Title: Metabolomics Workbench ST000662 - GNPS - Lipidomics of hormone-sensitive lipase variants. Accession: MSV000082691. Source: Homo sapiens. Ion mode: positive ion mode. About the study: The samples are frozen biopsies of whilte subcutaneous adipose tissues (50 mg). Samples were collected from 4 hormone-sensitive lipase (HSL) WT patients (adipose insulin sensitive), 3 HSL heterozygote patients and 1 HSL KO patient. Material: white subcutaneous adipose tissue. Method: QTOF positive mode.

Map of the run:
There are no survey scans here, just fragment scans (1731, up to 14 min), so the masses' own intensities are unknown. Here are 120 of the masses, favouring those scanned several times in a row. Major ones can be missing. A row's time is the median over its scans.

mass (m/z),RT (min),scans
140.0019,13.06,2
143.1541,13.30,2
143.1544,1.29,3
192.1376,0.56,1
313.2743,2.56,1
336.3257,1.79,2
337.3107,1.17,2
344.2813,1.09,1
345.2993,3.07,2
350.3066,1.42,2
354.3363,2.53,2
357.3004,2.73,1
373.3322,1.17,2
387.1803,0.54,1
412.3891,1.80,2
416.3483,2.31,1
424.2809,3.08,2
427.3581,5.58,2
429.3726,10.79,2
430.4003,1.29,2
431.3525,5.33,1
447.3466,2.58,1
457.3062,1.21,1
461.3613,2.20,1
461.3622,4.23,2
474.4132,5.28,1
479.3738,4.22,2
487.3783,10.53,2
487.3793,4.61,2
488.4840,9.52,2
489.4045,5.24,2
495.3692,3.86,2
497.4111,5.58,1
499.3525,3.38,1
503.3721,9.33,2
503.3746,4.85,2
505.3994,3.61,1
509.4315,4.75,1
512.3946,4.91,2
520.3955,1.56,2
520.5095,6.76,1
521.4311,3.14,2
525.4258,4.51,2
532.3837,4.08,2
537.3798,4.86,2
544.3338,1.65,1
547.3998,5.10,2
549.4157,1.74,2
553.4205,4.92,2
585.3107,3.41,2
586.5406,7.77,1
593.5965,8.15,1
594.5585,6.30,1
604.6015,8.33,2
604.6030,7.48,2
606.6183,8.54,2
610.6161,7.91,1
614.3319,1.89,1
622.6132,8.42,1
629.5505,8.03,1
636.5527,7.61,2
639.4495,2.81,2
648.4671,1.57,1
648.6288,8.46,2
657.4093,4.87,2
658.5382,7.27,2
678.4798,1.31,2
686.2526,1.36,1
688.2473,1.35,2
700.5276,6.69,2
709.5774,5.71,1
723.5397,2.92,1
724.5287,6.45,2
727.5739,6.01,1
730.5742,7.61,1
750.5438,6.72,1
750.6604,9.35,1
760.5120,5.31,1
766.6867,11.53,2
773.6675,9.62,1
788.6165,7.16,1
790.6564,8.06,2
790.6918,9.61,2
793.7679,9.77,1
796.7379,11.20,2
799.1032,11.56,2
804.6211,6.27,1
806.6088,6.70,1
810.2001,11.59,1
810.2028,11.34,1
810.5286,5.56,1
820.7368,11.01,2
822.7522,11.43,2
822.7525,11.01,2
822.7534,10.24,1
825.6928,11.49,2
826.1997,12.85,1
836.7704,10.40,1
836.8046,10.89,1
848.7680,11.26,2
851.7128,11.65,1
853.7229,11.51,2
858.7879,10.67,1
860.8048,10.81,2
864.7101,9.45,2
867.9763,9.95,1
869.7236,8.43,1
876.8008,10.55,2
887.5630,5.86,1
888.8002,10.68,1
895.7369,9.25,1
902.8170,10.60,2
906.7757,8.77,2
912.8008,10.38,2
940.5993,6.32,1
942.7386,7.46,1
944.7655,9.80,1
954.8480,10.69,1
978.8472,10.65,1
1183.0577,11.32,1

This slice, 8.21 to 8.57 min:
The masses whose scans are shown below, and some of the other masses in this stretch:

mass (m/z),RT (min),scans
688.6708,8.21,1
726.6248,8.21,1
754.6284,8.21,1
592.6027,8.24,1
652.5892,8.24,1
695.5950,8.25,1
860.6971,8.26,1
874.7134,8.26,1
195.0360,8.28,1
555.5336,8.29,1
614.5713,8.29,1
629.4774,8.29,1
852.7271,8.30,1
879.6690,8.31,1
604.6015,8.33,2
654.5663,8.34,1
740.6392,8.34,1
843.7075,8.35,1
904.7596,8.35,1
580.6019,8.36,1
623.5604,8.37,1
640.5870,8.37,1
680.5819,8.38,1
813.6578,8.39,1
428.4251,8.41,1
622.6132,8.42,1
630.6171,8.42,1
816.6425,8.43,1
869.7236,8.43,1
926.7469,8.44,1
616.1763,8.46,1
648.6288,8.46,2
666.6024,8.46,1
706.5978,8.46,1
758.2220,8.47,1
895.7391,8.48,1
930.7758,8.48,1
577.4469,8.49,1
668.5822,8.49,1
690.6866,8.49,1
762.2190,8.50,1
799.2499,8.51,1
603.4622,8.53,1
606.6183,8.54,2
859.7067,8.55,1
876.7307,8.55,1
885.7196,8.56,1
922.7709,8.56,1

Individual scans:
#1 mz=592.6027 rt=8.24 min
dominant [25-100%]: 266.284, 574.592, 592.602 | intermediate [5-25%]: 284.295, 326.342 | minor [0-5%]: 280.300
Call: Composition C39H78NO2+; not identified further. Confidence 1.00. Class: Sphingolipids.

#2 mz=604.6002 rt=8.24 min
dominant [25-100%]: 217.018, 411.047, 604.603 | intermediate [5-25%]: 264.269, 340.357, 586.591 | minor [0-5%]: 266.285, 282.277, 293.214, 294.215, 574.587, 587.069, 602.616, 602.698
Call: Level 3: Cer 18:1;O2/22:0 | C40H79NO3 | [M+H-H2O]+.

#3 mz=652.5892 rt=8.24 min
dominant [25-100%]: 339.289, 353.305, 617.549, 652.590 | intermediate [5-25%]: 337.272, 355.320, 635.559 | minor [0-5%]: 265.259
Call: [M+NH4]+ of DG 37:2, C40H74O5 (rule-based lipid annotation). Sum composition; the individual chains are not resolved.

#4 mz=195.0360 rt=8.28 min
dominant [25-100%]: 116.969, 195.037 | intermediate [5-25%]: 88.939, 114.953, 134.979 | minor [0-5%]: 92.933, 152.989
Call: Likely inorganic or metal-containing ion. Confidence 0.80.

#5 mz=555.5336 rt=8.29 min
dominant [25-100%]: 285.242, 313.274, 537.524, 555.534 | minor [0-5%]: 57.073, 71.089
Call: Assigned ions: 537.524 C35H69O3+, 313.274 C19H37O3+, 285.242 C17H33O3+. Composition C35H71O4+; not identified further. Confidence 1.00. Class: Glycerolipids.

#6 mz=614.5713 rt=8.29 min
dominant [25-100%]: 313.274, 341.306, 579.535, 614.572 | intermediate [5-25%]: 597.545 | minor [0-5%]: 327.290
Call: Level 3: DG 16:0_18:0 | C37H72O5 | [M+NH4]+.

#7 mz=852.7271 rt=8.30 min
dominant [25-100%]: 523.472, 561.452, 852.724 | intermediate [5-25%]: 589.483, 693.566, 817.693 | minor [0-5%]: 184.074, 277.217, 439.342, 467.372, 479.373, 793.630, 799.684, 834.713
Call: Assigned product ions: 817.693 C51H93O7+, 693.566 C42H77O7+, 523.472 C33H63O4+, 277.217 C18H29O2+. Ion formula probably C51H98NO8+.

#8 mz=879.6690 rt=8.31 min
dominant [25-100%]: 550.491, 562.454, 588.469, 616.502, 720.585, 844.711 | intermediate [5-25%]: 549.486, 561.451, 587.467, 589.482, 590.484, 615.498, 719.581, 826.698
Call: Composition C53H92NaO8+; not identified further. Confidence 0.96. Class: Glycerolipids. This ion alone may not settle the call.

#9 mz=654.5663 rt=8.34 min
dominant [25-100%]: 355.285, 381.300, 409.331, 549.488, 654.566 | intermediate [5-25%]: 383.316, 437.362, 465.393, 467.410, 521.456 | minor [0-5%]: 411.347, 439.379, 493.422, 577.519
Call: [M+NH4]+ of TG 36:1, C39H72O6 (rule-based lipid annotation). Sum composition; the individual chains are not resolved.

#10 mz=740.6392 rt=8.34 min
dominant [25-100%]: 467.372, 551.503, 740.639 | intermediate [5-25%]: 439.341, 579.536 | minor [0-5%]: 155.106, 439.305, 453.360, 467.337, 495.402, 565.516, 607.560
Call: Assigned ions: 551.503 C35H67O4+, 467.372 C28H51O5+. Ion formula probably C44H86NO7+.

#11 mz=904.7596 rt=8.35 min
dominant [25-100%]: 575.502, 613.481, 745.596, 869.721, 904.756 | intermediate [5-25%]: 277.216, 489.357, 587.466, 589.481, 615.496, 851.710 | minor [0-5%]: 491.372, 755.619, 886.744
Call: Assigned ions: 869.721 C55H97O7+, 851.710 C55H95O6+, 745.596 C46H81O7+, 589.481 C37H65O5+, 587.466 C37H63O5+, 575.502 C37H67O4+. Ion C55H102NO8+, likely [M+NH4]+ of C55H98O8; structure open. Confidence 0.97. Class: Glycerolipids.

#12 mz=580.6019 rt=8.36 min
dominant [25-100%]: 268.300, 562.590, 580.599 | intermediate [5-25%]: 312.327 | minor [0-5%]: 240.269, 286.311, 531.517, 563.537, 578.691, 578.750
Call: Assigned ions: 562.590 C38H76NO+, 268.300 C18H38N+. Ion C38H78NO2+, likely [M+H]+ of C38H77NO2; structure open. Confidence 0.98.
Candidates for C38H77NO2 [M+H]+, with the chance of each:
N-[(2S,3R)-3-hydroxyoctadecan-2-yl]icosanamide, CCCCCCCCCCCCCCCCCCCC(=O)NC(C)C(O)CCCCCCCCCCCCCCC: 0.29
N-(1-hydroxyoctadecan-2-yl)icosanamide, CCCCCCCCCCCCCCCCCCCC(=O)NC(CO)CCCCCCCCCCCCCCCC: 0.10
none of these: 0.61

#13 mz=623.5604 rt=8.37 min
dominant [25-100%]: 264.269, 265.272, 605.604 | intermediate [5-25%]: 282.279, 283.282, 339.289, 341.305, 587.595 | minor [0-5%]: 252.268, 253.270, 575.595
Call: Assigned product ions: 341.305 C21H41O3+, 339.289 C21H39O3+. Ion formula probably C39H75O5+. Some main peaks are unassigned, so the spectrum may be mixed.

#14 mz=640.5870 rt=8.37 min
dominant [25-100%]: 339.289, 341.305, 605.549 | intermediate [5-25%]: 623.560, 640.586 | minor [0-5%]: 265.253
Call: diacylglycerol; DG 18:0_18:1; C39H74O5; [M+NH4]+. Double-bond positions are not determined.

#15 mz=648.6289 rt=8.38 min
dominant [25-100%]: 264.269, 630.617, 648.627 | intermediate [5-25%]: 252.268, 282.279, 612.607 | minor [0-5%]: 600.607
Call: The fragments point to ceramide: Cer 18:1;O2/24:1, C42H81NO3, [M+H]+. Double-bond positions are not determined.

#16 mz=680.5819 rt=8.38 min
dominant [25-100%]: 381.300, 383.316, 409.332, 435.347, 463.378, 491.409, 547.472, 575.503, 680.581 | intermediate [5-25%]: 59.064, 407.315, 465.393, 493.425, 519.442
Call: Level 3: TG 38:2 | C41H74O6 | [M+NH4]+.

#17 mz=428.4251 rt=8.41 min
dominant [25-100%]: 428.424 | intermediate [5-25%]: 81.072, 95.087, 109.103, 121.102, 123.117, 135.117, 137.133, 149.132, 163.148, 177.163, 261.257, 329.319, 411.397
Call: Composition C30H54N+; not identified further. Confidence 0.99.

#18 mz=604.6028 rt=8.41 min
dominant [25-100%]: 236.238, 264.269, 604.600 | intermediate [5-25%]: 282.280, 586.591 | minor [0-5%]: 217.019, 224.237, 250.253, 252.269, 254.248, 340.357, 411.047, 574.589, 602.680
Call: Composition C40H78NO2+; not identified further. Confidence 0.99. Class: Sphingolipids.

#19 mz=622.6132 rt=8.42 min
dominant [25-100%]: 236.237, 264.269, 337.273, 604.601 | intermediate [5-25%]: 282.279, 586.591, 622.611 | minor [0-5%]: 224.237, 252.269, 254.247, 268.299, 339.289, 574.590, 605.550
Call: Cer 40:1;O2, C40H79NO3, [M+H]+; ceramide by its class-specific fragments.

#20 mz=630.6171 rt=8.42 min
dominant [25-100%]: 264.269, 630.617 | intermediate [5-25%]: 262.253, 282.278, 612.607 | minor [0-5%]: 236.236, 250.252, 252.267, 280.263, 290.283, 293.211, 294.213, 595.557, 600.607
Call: Comes out with scan 15, and the two masses fit one molecule, C42H81NO3, as [M+H]+ there and [M+H-H2O]+ here. The ion is then C42H80NO2+.

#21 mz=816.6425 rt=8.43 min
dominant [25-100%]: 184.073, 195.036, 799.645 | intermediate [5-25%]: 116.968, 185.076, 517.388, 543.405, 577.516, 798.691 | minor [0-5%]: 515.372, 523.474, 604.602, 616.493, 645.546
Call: Fragments: 577.516 C37H69O4+, 515.372 C25H56O8P+, 184.073 C5H15NO4P+. PC 38:1, C46H90NO8P, [M+H]+; phosphatidylcholine by its class-specific fragments.

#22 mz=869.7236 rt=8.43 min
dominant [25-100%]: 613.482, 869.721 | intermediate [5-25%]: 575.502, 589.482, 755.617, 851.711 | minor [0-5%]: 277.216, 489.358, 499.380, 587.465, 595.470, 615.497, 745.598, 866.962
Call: Appears at about the same time as scan 11, and together they fit one molecule, C55H98O8, as [M+NH4]+ there and [M+H-H2O]+ here. So this ion is probably C55H97O7+.

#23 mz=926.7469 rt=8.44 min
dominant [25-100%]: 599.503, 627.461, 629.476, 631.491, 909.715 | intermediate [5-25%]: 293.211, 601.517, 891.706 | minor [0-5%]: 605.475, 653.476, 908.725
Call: Fragment formulas: 629.476 C39H65O6+, 627.461 C39H63O6+, 599.503 C39H67O4+. Ion C57H100NO8+; neutral C57H96O8, RDBE 10; structure open.

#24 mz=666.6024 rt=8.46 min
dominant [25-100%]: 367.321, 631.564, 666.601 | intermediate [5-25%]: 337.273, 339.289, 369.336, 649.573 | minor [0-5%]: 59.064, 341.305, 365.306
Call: Fragment formulas: 631.564 C41H75O4+, 367.321 C23H43O3+. Fragments are those of a diacylglycerol. Mass fits DG 38:2, C41H76O5, as [M+NH4]+. Sum composition; the individual chains are not resolved.

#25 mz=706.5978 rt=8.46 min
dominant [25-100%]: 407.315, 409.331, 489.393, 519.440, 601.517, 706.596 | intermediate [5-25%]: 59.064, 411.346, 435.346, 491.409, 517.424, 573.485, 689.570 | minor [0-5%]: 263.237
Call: Fragment formulas: 519.440 C33H59O4+, 489.393 C31H53O4+, 409.331 C25H45O4+. Level 3: TG 40:3 | C43H76O6 | [M+NH4]+.

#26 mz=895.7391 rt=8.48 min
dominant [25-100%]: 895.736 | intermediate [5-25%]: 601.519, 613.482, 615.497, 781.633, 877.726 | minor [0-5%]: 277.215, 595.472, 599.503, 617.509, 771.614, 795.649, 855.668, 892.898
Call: Ion formula probably C57H99O7+.

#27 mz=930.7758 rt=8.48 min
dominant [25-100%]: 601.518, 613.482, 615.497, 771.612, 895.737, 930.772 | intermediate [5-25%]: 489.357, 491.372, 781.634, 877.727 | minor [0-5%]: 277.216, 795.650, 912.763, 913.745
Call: Fragments: 895.737 C57H99O7+, 613.482 C39H65O5+. Ion C57H104NO8+, likely [M+NH4]+ of C57H100O8; structure open. Confidence 0.94. Class: Glycerolipids.

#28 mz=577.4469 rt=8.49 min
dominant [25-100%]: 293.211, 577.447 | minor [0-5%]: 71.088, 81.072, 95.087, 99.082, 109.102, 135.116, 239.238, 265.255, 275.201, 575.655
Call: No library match. Candidate ion formulas, none certain: C35H61O6+ 0.57. Top candidate: [M+H]+ of C35H60O6.

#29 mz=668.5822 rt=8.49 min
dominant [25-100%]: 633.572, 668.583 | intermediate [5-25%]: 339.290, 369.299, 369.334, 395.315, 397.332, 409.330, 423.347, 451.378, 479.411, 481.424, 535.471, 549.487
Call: Fragments: 549.487 C35H65O4+, 369.299 C22H41O4+. Composition C40H78NO6+; not identified further. Confidence 0.92. Class: Glycerolipids.

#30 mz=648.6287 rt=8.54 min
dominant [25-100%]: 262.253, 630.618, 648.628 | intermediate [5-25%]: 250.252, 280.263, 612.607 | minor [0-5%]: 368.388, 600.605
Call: Ion C42H82NO3+, likely [M+H]+ of C42H81NO3; structure open. Confidence 0.99. Class: Sphingolipids.

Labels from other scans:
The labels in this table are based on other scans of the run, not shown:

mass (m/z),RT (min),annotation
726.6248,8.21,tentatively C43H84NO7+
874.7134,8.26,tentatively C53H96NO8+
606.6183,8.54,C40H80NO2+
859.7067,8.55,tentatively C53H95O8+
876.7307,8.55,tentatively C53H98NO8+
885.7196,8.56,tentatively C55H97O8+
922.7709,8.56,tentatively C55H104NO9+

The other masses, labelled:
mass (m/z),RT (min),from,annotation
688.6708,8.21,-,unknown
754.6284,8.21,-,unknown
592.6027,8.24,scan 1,C39H78NO2+
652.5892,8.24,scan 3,"DG 37:2, C40H74O5 [M+NH4]+"
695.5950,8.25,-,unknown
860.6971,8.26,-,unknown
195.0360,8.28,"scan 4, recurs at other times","probably an inorganic or metal-containing ion (perhaps background, or a peak's tail)"
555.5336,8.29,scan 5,C35H71O4+
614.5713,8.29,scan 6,"DG 16:0_18:0, C37H72O5 [M+NH4]+"
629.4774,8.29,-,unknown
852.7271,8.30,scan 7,tentatively C51H98NO8+
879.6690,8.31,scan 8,probably C53H92NaO8+
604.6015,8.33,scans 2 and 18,"Cer 18:1;O2/22:0, C40H79NO3 [M+H-H2O]+"
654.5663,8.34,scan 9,"TG 36:1, C39H72O6 [M+NH4]+"
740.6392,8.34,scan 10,tentatively C44H86NO7+
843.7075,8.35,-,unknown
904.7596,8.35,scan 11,probably C55H98O8 [M+NH4]+
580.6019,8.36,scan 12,probably C38H77NO2 [M+H]+
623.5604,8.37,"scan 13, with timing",probably [M+H]+ of the molecule that gives 640.5870 (DG 18:0_18:1)
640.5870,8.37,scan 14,"DG 18:0_18:1, C39H74O5 [M+NH4]+"
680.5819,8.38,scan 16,"TG 38:2, C41H74O6 [M+NH4]+"
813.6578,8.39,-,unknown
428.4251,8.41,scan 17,C30H54N+
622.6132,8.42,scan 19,"Cer 40:1;O2, C40H79NO3 [M+H]+"
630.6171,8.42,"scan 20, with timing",probably [M+H-H2O]+ of the molecule that gives 648.6288 (Cer 18:1;O2/24:1)
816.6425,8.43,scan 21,"PC 38:1, C46H90NO8P [M+H]+"
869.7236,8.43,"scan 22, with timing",probably [M+H-H2O]+ of the molecule that gives 904.7596 (C55H98O8)
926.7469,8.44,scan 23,C57H100NO8+
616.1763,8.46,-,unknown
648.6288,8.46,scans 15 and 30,"Cer 18:1;O2/24:1, C42H81NO3 [M+H]+"
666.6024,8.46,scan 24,"DG 38:2, C41H76O5 [M+NH4]+"
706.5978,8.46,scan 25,"TG 40:3, C43H76O6 [M+NH4]+"
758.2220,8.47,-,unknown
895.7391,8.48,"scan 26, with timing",probably [M+H-H2O]+ of the molecule that gives 930.7758 (C57H100O8)
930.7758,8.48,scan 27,probably C57H100O8 [M+NH4]+
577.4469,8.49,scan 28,unknown
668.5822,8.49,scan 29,C40H78NO6+
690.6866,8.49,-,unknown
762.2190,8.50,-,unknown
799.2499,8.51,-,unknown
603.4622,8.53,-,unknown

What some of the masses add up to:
- At 8.35 min, 2 masses probably come from one molecule, C55H98O8: 904.7596 [M+NH4]+ and 869.7236 [M+H-H2O]+.
- At 8.37 min, 2 masses probably come from one molecule, DG 18:0_18:1 (C39H74O5): 640.5870 [M+NH4]+ and 623.5604 [M+H]+.
- At 8.46 min, 2 masses probably come from one molecule, Cer 18:1;O2/24:1 (C42H81NO3): 648.6288 [M+H]+ and 630.6171 [M+H-H2O]+.
- At 8.48 min, 2 masses probably come from one molecule, C57H100O8: 930.7758 [M+NH4]+ and 895.7391 [M+H-H2O]+.